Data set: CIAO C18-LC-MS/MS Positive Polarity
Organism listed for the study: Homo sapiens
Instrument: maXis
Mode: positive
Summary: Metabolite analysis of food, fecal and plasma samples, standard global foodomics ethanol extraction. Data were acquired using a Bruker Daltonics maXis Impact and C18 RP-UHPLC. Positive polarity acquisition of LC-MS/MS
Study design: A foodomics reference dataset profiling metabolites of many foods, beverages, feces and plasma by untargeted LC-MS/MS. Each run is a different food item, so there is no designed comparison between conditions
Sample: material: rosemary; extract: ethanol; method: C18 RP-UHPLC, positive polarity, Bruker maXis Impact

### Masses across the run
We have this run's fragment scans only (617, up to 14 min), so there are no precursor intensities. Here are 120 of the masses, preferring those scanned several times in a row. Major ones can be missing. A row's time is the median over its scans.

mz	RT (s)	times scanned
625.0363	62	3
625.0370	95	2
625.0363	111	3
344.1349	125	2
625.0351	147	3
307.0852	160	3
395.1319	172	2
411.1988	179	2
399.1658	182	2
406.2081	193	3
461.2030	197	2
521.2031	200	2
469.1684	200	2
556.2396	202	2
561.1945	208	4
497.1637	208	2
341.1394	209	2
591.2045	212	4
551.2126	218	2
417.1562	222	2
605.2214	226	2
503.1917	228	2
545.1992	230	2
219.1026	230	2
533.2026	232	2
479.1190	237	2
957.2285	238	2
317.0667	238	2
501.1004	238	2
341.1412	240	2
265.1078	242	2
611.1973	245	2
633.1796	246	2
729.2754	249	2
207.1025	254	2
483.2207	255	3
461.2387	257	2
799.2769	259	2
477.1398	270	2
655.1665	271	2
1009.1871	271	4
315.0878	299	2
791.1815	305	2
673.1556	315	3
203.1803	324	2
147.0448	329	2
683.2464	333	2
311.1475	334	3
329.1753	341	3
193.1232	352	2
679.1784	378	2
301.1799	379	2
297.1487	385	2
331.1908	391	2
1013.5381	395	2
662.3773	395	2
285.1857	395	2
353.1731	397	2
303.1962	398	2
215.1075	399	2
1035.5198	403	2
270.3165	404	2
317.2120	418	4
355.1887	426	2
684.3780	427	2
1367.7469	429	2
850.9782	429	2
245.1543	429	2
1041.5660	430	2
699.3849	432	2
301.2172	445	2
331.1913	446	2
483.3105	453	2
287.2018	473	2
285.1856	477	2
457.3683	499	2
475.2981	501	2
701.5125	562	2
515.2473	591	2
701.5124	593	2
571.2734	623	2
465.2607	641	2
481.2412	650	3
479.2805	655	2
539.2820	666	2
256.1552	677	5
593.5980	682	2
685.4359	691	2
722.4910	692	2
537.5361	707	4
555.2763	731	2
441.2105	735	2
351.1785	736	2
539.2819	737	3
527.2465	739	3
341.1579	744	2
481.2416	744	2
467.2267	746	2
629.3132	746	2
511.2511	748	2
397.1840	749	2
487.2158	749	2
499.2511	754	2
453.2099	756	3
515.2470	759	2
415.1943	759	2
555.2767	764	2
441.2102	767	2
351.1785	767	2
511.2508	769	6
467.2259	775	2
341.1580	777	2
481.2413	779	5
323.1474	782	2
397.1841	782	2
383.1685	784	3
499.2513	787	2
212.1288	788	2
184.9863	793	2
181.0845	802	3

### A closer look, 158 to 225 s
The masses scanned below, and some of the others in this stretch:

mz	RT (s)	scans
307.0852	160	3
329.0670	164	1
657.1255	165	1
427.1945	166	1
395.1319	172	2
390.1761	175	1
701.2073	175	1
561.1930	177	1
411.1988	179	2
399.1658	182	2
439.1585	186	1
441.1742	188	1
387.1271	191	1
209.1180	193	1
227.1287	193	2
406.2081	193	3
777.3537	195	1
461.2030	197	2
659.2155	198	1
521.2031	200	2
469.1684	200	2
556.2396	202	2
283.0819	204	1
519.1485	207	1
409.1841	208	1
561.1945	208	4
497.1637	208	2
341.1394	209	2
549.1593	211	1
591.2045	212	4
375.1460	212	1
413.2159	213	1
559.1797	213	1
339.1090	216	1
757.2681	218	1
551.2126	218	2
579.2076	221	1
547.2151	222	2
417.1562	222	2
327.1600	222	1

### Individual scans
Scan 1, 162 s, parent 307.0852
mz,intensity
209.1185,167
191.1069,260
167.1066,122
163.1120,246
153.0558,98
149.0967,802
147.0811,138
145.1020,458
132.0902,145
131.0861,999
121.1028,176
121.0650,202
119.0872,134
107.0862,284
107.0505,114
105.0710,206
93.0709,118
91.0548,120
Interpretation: Tentative composition C12H19O7S+.
Candidates for C12H18O7S [M+H]+, with the chance of each: Sulfo jasmonate, O=C(O)CC1CCC(=O)C1CC=CCCOS(=O)(=O)O, p=23%; CC(C=CCC1C(=O)CCC1CC(=O)O)OS(=O)(=O)O, p=6%; other, p=71%
Assigned peaks: 209.1185: C12H17O3+ loss of H2O4S; 167.1066: C10H15O2+ loss of C2H4O5S; 163.1120: C11H15O+ loss of CH4O6S; 153.0558: C8H9O3+ loss of C4H10O4S; 149.0967: C10H13O+ loss of C2H6O6S; 147.0811: C10H11O+; 145.1020: C11H13+; 131.0861: C10H11+; 121.1028: C9H13+ loss of C3H6O7S; 121.0650: C8H9O+ loss of C4H10O6S; 119.0872: C9H11+ loss of C3H8O7S; 107.0862: C8H11+ loss of C4H8O7S; 107.0505: C7H7O+; 105.0710: C8H9+; 93.0709: C7H9+; 91.0548: C7H7+

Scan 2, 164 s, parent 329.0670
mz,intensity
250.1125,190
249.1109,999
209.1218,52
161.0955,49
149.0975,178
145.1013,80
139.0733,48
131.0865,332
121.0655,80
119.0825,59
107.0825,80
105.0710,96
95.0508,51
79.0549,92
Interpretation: Mass differences fit SO3 to 249.1109. Fragments with one fitting formula: 145.1013 C11H13+, 105.0710 C8H9+, 79.0549 C6H7+.

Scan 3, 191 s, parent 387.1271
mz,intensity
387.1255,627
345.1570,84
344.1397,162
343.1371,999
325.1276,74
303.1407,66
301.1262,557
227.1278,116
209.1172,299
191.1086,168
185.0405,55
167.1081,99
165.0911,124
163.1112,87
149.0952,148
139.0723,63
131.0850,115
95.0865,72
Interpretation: Mass differences fit CO2 to 343.1371, C3H2O3 to 301.1262. Fragments with one fitting formula: 95.0865 C7H11+.

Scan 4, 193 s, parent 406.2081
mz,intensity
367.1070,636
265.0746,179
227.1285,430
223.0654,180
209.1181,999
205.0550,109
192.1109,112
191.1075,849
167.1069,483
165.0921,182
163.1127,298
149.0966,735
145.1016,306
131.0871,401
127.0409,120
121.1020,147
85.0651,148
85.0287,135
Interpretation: Likely 12:4+3O fatty acyl hexoside, O=C(O)CC1CCC(=O)C1CC=CCCOC1OC(CO)C(O)C(O)C1O or a close isomer (C18H28O9, [M+NH4]+). Class: Fatty Acyls.
Candidates for C18H28O9 [M+NH4]+, with the chance of each: 12:4+3O fatty acyl hexoside, O=C(O)CC1CCC(=O)C1CC=CCCOC1OC(CO)C(O)C(O)C1O, p=11%; CC=CC(CC1C(=O)CCC1CC(=O)O)OC1OC(CO)C(O)C(O)C1O, p=6%; beta-Glucopyranosyl-11-hydroxyjasmonic acid, CC(C=CCC1C(=O)CCC1CC(=O)O)OC1OC(CO)C(O)C(O)C1O, p=4%; O=C(O)CC1CCC(=O)C1CC=CCCOC1C(CO)OC(O)C(O)C1O, p=3%; other, p=76%
Assigned peaks: 227.1285: C12H19O4+ loss of C6H13NO5; 223.0654: C14H9NO2+•; 209.1181: C12H17O3+ loss of C6H15NO6; 191.1075: C12H15O2+; 167.1069: C10H15O2+; 165.0921: C10H13O2+; 163.1127: C11H15O+; 149.0966: C10H13O+; 145.1016: C11H13+; 131.0871: C10H11+; 121.1020: C9H13+; 85.0651: C5H9O+; 85.0287: C4H5O2+

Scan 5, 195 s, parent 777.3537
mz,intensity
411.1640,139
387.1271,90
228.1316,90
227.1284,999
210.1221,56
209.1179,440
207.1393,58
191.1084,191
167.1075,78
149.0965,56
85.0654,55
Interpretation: Comes out with scan 4, and the two masses fit one molecule, C18H28O9, as [M+NH4]+ there and [2M+H]+ here. So this ion is probably C36H57O18+.
Assigned peaks: 411.1640: C27H23O4+; 387.1271: C24H19O5+; 227.1284: C12H19O4+; 209.1179: C12H17O3+; 207.1393: C13H19O2+; 191.1084: C12H15O2+; 167.1075: C10H15O2+; 149.0965: C10H13O+; 85.0654: C5H9O+

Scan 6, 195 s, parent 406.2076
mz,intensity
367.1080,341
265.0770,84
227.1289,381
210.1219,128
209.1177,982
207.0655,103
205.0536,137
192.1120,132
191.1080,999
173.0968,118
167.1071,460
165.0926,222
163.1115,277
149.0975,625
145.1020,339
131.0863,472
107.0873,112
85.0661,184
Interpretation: Tentatively 12:4+3O fatty acyl hexoside, O=C(O)CC1CCC(=O)C1CC=CCCOC1OC(CO)C(O)C(O)C1O or a related isomer (C18H28O9, [M+NH4]+).
Candidates for C18H28O9 [M+NH4]+, with the chance of each: 12:4+3O fatty acyl hexoside, O=C(O)CC1CCC(=O)C1CC=CCCOC1OC(CO)C(O)C(O)C1O, p=32%; beta-Glucopyranosyl-11-hydroxyjasmonic acid, CC(C=CCC1C(=O)CCC1CC(=O)O)OC1OC(CO)C(O)C(O)C1O, p=9%; O=C(O)CC1CCC(=O)C1CC=CCCOC1C(CO)OC(O)C(O)C1O, p=6%; CC(C=CCC1C(=O)CCC1CC(=O)O)OC1(O)C(CO)OCC(O)C1O, p=3%; other, p=50%
Assigned peaks: 227.1289: C12H19O4+ loss of C6H13NO5; 209.1177: C12H17O3+ loss of C6H15NO6; 207.0655: C11H11O4+; 191.1080: C12H15O2+; 173.0968: C12H13O+; 167.1071: C10H15O2+; 165.0926: C10H13O2+; 163.1115: C11H15O+; 149.0975: C10H13O+; 145.1020: C11H13+; 131.0863: C10H11+; 85.0661: C5H9O+

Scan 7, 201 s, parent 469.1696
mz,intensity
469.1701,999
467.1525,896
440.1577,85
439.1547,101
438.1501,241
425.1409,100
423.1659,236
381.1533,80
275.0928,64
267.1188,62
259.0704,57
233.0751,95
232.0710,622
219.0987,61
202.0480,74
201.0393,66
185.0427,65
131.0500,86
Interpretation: Ion formula C20H30NaO11+; adduct and structure open. This scan alone may not settle the call.

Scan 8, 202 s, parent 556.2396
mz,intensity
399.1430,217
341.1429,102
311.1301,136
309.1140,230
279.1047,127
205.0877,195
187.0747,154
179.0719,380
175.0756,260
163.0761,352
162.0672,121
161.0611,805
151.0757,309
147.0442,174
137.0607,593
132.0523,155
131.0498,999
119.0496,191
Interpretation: Tentatively COc1cc(C(OC2OC(CO)C(O)C(O)C2O)C(CO)Oc2ccc(C=CCO)cc2OC)ccc1O or a related isomer (C26H34O12, [M+NH4]+).
Assigned peaks: 279.1047: C18H15O3+; 205.0877: C12H13O3+; 179.0719: C10H11O3+; 175.0756: C11H11O2+; 163.0761: C10H11O2+; 161.0611: C10H9O2+; 151.0757: C9H11O2+; 147.0442: C9H7O2+; 131.0498: C9H7O+; 119.0496: C8H7O+

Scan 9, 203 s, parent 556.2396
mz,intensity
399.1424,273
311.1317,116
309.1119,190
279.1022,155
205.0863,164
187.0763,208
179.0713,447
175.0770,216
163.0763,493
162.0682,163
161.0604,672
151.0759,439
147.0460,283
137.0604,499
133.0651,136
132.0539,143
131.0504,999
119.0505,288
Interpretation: Tentatively COc1cc(C(OC2OC(CO)C(O)C(O)C2O)C(CO)Oc2ccc(C=CCO)cc2OC)ccc1O or a related isomer (C26H34O12, [M+NH4]+).
Assigned peaks: 279.1022: C18H15O3+; 205.0863: C12H13O3+; 187.0763: C12H11O2+; 179.0713: C10H11O3+; 175.0770: C11H11O2+; 163.0763: C10H11O2+; 162.0682: C10H10O2+•; 161.0604: C10H9O2+; 151.0759: C9H11O2+; 133.0651: C9H9O+; 131.0504: C9H7O+; 119.0505: C8H7O+

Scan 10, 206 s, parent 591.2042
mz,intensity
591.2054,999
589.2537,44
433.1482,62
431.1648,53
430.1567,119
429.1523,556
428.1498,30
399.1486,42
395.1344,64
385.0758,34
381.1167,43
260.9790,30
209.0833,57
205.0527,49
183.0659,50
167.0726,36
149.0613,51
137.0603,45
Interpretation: Tentative composition C27H36NaO13+.
Assigned peaks: 591.2054: precursor; 433.1482: C20H26NaO9+ loss of C7H10O4; 429.1523: C21H26NaO8+ loss of C6H10O5; 385.0758: C14H18NaO11+; 381.1167: C16H22NaO9+; 209.0833: C11H13O4+; 183.0659: C9H11O4+; 149.0613: C9H9O2+

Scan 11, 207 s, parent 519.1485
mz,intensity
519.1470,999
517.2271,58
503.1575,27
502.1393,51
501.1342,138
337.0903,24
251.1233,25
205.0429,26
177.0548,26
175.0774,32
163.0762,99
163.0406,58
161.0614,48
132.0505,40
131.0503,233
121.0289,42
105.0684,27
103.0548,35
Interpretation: Tentative composition C23H28NaO12+.
Assigned peaks: 519.1470: precursor; 337.0903: C14H18NaO8+ loss of C9H10O4; 177.0548: C10H9O3+; 175.0774: C11H11O2+; 163.0762: C10H11O2+; 163.0406: C9H7O3+; 161.0614: C10H9O2+; 131.0503: C9H7O+; 121.0289: C7H5O2+; 103.0548: C8H7+

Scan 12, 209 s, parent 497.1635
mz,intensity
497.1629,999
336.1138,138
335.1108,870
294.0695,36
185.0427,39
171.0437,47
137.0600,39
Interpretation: Putatively 4-Allyl-o-phenylenebis(beta-D-glucopyranoside) (C21H30O12, [M+Na]+): C=CCc1ccc(OC2OC(CO)C(O)C(O)C2O)c(OC2OC(CO)C(O)C(O)C2O)c1 A positional isomer or stereoisomer could give the same spectrum.
Assigned peaks: 497.1629: precursor; 335.1108: C15H20NaO7+ loss of C6H10O5; 185.0427: C6H10NaO5+; 171.0437: C9H8NaO2+

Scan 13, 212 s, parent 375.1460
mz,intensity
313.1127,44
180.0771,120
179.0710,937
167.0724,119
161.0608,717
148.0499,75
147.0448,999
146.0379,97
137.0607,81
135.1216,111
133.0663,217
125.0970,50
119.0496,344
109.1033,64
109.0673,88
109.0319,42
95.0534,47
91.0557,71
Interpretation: Likely formula C20H22O7 ([M+H]+, ion C20H23O7+).
Candidates for C20H22O7 [M+H]+, with the chance of each: Erythro-Guaiacylglycerol-beta-coniferyl aldehyde ether, COc1cc(C(O)C(CO)Oc2ccc(C=CC=O)cc2OC)ccc1O, p=21%; COc1cc(C(O)C(O)COc2ccc(C=CC=O)cc2OC)ccc1O, p=12%; other, p=67%
Assigned peaks: 179.0710: C10H11O3+ loss of C10H12O4; 161.0608: C10H9O2+; 147.0448: C9H7O2+; 133.0663: C9H9O+; 125.0970: C8H13O+; 119.0496: C8H7O+; 91.0557: C7H7+

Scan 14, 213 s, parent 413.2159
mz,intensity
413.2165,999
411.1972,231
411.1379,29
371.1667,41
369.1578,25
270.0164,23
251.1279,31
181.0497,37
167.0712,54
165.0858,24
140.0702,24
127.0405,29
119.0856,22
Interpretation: Fragments with one fitting formula: 127.0405 C6H7O3+, 119.0856 C9H11+.

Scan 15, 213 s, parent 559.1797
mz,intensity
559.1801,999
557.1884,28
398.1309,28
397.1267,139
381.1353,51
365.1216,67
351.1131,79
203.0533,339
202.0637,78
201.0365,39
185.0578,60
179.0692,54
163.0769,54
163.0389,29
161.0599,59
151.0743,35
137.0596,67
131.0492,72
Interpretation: Likely formula C26H32O12 ([M+Na]+, ion C26H32NaO12+).
Assigned peaks: 559.1801: precursor; 397.1267: C20H22NaO7+ loss of C6H10O5; 365.1216: C16H22NaO8+ loss of C10H10O4; 203.0533: C6H12NaO6+; 202.0637: C12H10O3+•; 185.0578: C10H10NaO2+; 179.0692: C8H12NaO3+; 163.0769: C10H11O2+; 163.0389: C9H7O3+; 161.0599: C10H9O2+; 151.0743: C7H12NaO2+; 131.0492: C9H7O+

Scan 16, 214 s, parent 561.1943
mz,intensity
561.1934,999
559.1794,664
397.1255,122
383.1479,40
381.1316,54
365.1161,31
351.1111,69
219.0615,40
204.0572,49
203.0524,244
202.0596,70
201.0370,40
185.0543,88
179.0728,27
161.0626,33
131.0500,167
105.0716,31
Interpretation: Tentative composition C26H34NaO12+.

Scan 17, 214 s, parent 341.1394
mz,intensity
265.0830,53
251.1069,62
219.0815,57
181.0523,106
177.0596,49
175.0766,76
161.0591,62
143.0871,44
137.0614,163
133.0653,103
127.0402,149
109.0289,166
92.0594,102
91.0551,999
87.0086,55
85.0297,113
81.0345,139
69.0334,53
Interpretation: Likely formula C20H20O5 ([M+H]+, ion C20H21O5+).
Assigned peaks: 251.1069: C17H15O2+ loss of C3H6O3; 219.0815: C16H11O+ loss of C4H10O4; 175.0766: C11H11O2+ loss of C9H10O3; 143.0871: C11H11+ loss of C9H10O5; 133.0653: C9H9O+; 127.0402: C6H7O3+; 109.0289: C6H5O2+; 91.0551: C7H7+; 87.0086: C3H3O3+; 85.0297: C4H5O2+; 81.0345: C5H5O+; 69.0334: C4H5O+

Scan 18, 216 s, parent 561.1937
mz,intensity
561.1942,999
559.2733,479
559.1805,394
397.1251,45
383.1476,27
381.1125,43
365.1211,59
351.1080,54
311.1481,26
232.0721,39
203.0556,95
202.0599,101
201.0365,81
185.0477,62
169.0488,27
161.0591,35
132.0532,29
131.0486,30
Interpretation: Tentative composition C26H34NaO12+. This scan alone may not settle the call.

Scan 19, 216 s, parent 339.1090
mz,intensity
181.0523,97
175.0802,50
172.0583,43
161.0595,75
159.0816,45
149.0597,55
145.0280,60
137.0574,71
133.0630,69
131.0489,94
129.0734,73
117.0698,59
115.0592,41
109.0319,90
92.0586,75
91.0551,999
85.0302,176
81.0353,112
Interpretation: Ion formula C16H19O8+; adduct and structure open. This scan alone may not settle the call.
Assigned peaks: 161.0595: C10H9O2+ loss of C6H10O6; 159.0816: C11H11O+ loss of C5H8O7; 149.0597: C9H9O2+ loss of C7H10O6; 131.0489: C9H7O+; 117.0698: C9H9+; 91.0551: C7H7+

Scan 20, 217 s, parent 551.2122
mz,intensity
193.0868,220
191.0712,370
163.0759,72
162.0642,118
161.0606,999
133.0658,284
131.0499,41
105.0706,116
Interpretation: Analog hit: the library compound | COc1ccc(C(OC2OC(CO)C(O)C(O)C2O)C(CO)Oc2ccc(C=CCO)cc2OC)cc1O | [M+H-H2O]+ | delta +30.0106 | +CH2O. That gives C27H35O12+.
Assigned peaks: 193.0868: C11H13O3+; 191.0712: C11H11O3+; 163.0759: C10H11O2+; 161.0606: C10H9O2+; 133.0658: C9H9O+; 131.0499: C9H7O+; 105.0706: C8H9+

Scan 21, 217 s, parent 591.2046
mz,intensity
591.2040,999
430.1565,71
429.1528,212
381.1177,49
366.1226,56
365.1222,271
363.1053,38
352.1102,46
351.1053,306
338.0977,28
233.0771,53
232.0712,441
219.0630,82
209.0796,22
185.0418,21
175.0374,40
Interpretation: Tentatively Citrusin B, COc1cc(C(O)C(CO)Oc2c(OC)cc(C=CCO)cc2OC)ccc1OC1OC(CO)C(O)C(O)C1O or a related isomer (C27H36O13, [M+Na]+). Class: Lignan glycosides.
Assigned peaks: 591.2040: precursor; 429.1528: C21H26NaO8+ loss of C6H10O5; 365.1222: C16H22NaO8+; 363.1053: C16H20NaO8+; 351.1053: C15H20NaO8+; 232.0712: C11H13NaO4+•; 219.0630: C10H12NaO4+; 209.0796: C9H14NaO4+; 185.0418: C6H10NaO5+; 175.0374: C8H8NaO3+

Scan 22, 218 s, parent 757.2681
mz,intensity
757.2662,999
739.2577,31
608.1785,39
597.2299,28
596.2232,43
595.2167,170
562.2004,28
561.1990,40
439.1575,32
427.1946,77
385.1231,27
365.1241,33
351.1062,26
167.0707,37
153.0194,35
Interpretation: Mass differences fit H2O to 739.2577, C6H10O5 to 595.2167. Formula candidates: C36H44F3O14+ 0.77; C36H46NaO16+ 0.12; C33H45N2O18+ 0.10. Top candidate: [M+H]+ of C36H43F3O14. Under C36H44F3O14+: fragment formulas: 739.2577 C36H42F3O13+, 167.0707 C9H11O3+.

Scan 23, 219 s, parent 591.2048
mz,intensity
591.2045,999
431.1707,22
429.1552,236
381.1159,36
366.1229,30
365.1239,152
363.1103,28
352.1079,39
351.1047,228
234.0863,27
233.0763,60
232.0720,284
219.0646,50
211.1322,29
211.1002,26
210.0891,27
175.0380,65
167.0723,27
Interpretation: Tentatively Citrusin B, COc1cc(C(O)C(CO)Oc2c(OC)cc(C=CCO)cc2OC)ccc1OC1OC(CO)C(O)C(O)C1O or a related isomer (C27H36O13, [M+Na]+). Class: Lignan glycosides.
Assigned peaks: 591.2045: precursor; 429.1552: C21H26NaO8+ loss of C6H10O5; 381.1159: C16H22NaO9+; 363.1103: C18H19O8+; 351.1047: C15H20NaO8+; 232.0720: C11H13NaO4+•; 219.0646: C10H12NaO4+; 211.1322: C10H20NaO3+; 175.0380: C8H8NaO3+

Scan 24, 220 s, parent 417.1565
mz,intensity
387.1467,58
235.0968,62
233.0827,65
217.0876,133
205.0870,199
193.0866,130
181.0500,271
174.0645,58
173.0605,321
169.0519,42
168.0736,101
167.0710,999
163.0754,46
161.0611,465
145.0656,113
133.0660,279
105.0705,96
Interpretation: Likely formula C22H24O8 ([M+H]+, ion C22H25O8+).
Assigned peaks: 387.1467: C21H23O7+ loss of CH2O; 235.0968: C13H15O4+ loss of C9H10O4; 233.0827: C13H13O4+ loss of C9H12O4; 217.0876: C13H13O3+; 205.0870: C12H13O3+; 193.0866: C11H13O3+; 181.0500: C9H9O4+; 173.0605: C11H9O2+; 167.0710: C9H11O3+; 163.0754: C10H11O2+; 161.0611: C10H9O2+; 145.0656: C10H9O+; 133.0660: C9H9O+; 105.0705: C8H9+

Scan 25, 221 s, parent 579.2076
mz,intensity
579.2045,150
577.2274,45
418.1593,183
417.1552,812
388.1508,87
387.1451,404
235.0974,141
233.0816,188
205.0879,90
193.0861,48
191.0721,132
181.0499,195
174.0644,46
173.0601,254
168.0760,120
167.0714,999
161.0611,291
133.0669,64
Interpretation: Ion formula C28H35O13+; adduct and structure open.
Candidates for C28H36O14 [M+H-H2O]+, with the chance of each: COc1cc(C2OCC3(OC4OC(CO)C(O)C(O)C4O)C(c4cc(OC)c(O)c(OC)c4)OCC23)cc(OC)c1O, p=15%; other, p=85%
Assigned peaks: 579.2045: precursor; 417.1552: C22H25O8+ loss of C6H10O5; 387.1451: C21H23O7+ loss of C7H12O6; 235.0974: C13H15O4+; 233.0816: C13H13O4+; 205.0879: C12H13O3+; 193.0861: C11H13O3+; 191.0721: C11H11O3+; 181.0499: C9H9O4+; 173.0601: C11H9O2+; 167.0714: C9H11O3+; 161.0611: C10H9O2+

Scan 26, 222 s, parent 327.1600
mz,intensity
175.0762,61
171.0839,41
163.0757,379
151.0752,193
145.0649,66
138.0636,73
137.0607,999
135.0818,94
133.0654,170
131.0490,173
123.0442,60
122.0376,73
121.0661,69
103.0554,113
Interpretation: Ion formula C20H23O4+; adduct and structure open.
Assigned peaks: 175.0762: C11H11O2+ loss of C9H12O2; 163.0757: C10H11O2+ loss of C10H12O2; 151.0752: C9H11O2+ loss of C11H12O2; 145.0649: C10H9O+ loss of C10H14O3; 135.0818: C9H11O+ loss of C11H12O3; 133.0654: C9H9O+ loss of C11H14O3; 131.0490: C9H7O+ loss of C11H16O3; 121.0661: C8H9O+; 103.0554: C8H7+

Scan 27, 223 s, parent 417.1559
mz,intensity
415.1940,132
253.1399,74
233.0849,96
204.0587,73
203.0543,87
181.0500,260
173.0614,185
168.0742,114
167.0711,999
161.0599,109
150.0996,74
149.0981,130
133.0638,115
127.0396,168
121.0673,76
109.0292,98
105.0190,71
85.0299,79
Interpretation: Tentative composition C22H25O8+.
Assigned peaks: 181.0500: C9H9O4+; 173.0614: C11H9O2+; 167.0711: C9H11O3+; 161.0599: C10H9O2+; 127.0396: C6H7O3+; 109.0292: C6H5O2+; 105.0190: C3H5O4+; 85.0299: C4H5O2+

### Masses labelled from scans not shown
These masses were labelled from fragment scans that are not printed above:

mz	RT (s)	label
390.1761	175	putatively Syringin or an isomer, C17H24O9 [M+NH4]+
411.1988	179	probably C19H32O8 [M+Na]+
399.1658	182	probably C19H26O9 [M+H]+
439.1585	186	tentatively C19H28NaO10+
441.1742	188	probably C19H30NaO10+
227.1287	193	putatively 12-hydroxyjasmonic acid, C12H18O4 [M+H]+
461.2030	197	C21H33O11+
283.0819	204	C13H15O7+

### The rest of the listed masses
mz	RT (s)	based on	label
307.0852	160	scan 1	tentatively C12H19O7S+
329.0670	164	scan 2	unknown
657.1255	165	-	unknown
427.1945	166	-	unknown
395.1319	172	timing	probably [M+Na]+ of the molecule that gives 390.1761 (putatively Syringin or an isomer)
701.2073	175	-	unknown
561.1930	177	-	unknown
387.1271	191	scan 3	unknown
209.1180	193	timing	probably [M+H-H2O]+ of the molecule that gives 227.1287 (putatively 12-hydroxyjasmonic acid)
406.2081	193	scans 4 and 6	likely 12:4+3O fatty acyl hexoside or an isomer, C18H28O9 [M+NH4]+
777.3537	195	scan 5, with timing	probably [2M+H]+ of the molecule that gives 406.2081 (likely 12:4+3O fatty acyl hexoside or an isomer)
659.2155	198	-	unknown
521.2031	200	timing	probably [M+H-H2O]+ of the molecule that gives 556.2396 (C26H34O12)
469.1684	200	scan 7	probably C20H30NaO11+
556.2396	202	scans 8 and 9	tentatively COc1cc(C(OC2OC(CO)C(O)C(O)C2O)C(CO)Oc2ccc(C=CCO)cc2OC)ccc1O or an isomer, C26H34O12 [M+NH4]+
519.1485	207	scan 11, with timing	tentatively C23H28NaO12+, though it may just be [M+2Na-H]+ of the molecule that gives 497.1637 (C21H30O12)
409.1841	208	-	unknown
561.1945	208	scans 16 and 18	tentatively C26H34NaO12+
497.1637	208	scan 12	putatively 4-Allyl-o-phenylenebis(beta-D-glucopyranoside) or an isomer, C21H30O12 [M+Na]+
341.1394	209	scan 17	probably C20H20O5 [M+H]+
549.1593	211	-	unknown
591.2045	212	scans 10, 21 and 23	tentatively Citrusin B or an isomer, C27H36O13 [M+Na]+
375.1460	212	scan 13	probably C20H22O7 [M+H]+
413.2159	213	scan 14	unknown
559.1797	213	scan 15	probably C26H32O12 [M+Na]+
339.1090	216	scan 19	probably C16H19O8+
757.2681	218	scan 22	unknown
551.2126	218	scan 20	C27H35O12+
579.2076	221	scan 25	C28H35O13+
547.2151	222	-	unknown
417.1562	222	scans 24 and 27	probably C22H24O8 [M+H]+
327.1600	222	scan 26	C20H23O4+

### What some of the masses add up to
- At 175 s, 2 masses probably come from one molecule, putatively Syringin or an isomer (C17H24O9): 390.1761 [M+NH4]+ and 395.1319 [M+Na]+.
- At 193 s, 2 masses probably come from one molecule, putatively 12-hydroxyjasmonic acid (C12H18O4): 227.1287 [M+H]+ and 209.1180 [M+H-H2O]+.
- At 193 s, 2 masses probably come from one molecule, likely 12:4+3O fatty acyl hexoside or an isomer (C18H28O9): 406.2081 [M+NH4]+ and 777.3537 [2M+H]+.
- At 202 s, 2 masses probably come from one molecule, tentatively COc1cc(C(OC2OC(CO)C(O)C(O)C2O)C(CO)Oc2ccc(C=CCO)cc2OC)ccc1O or an isomer (C26H34O12): 556.2396 [M+NH4]+ and 521.2031 [M+H-H2O]+.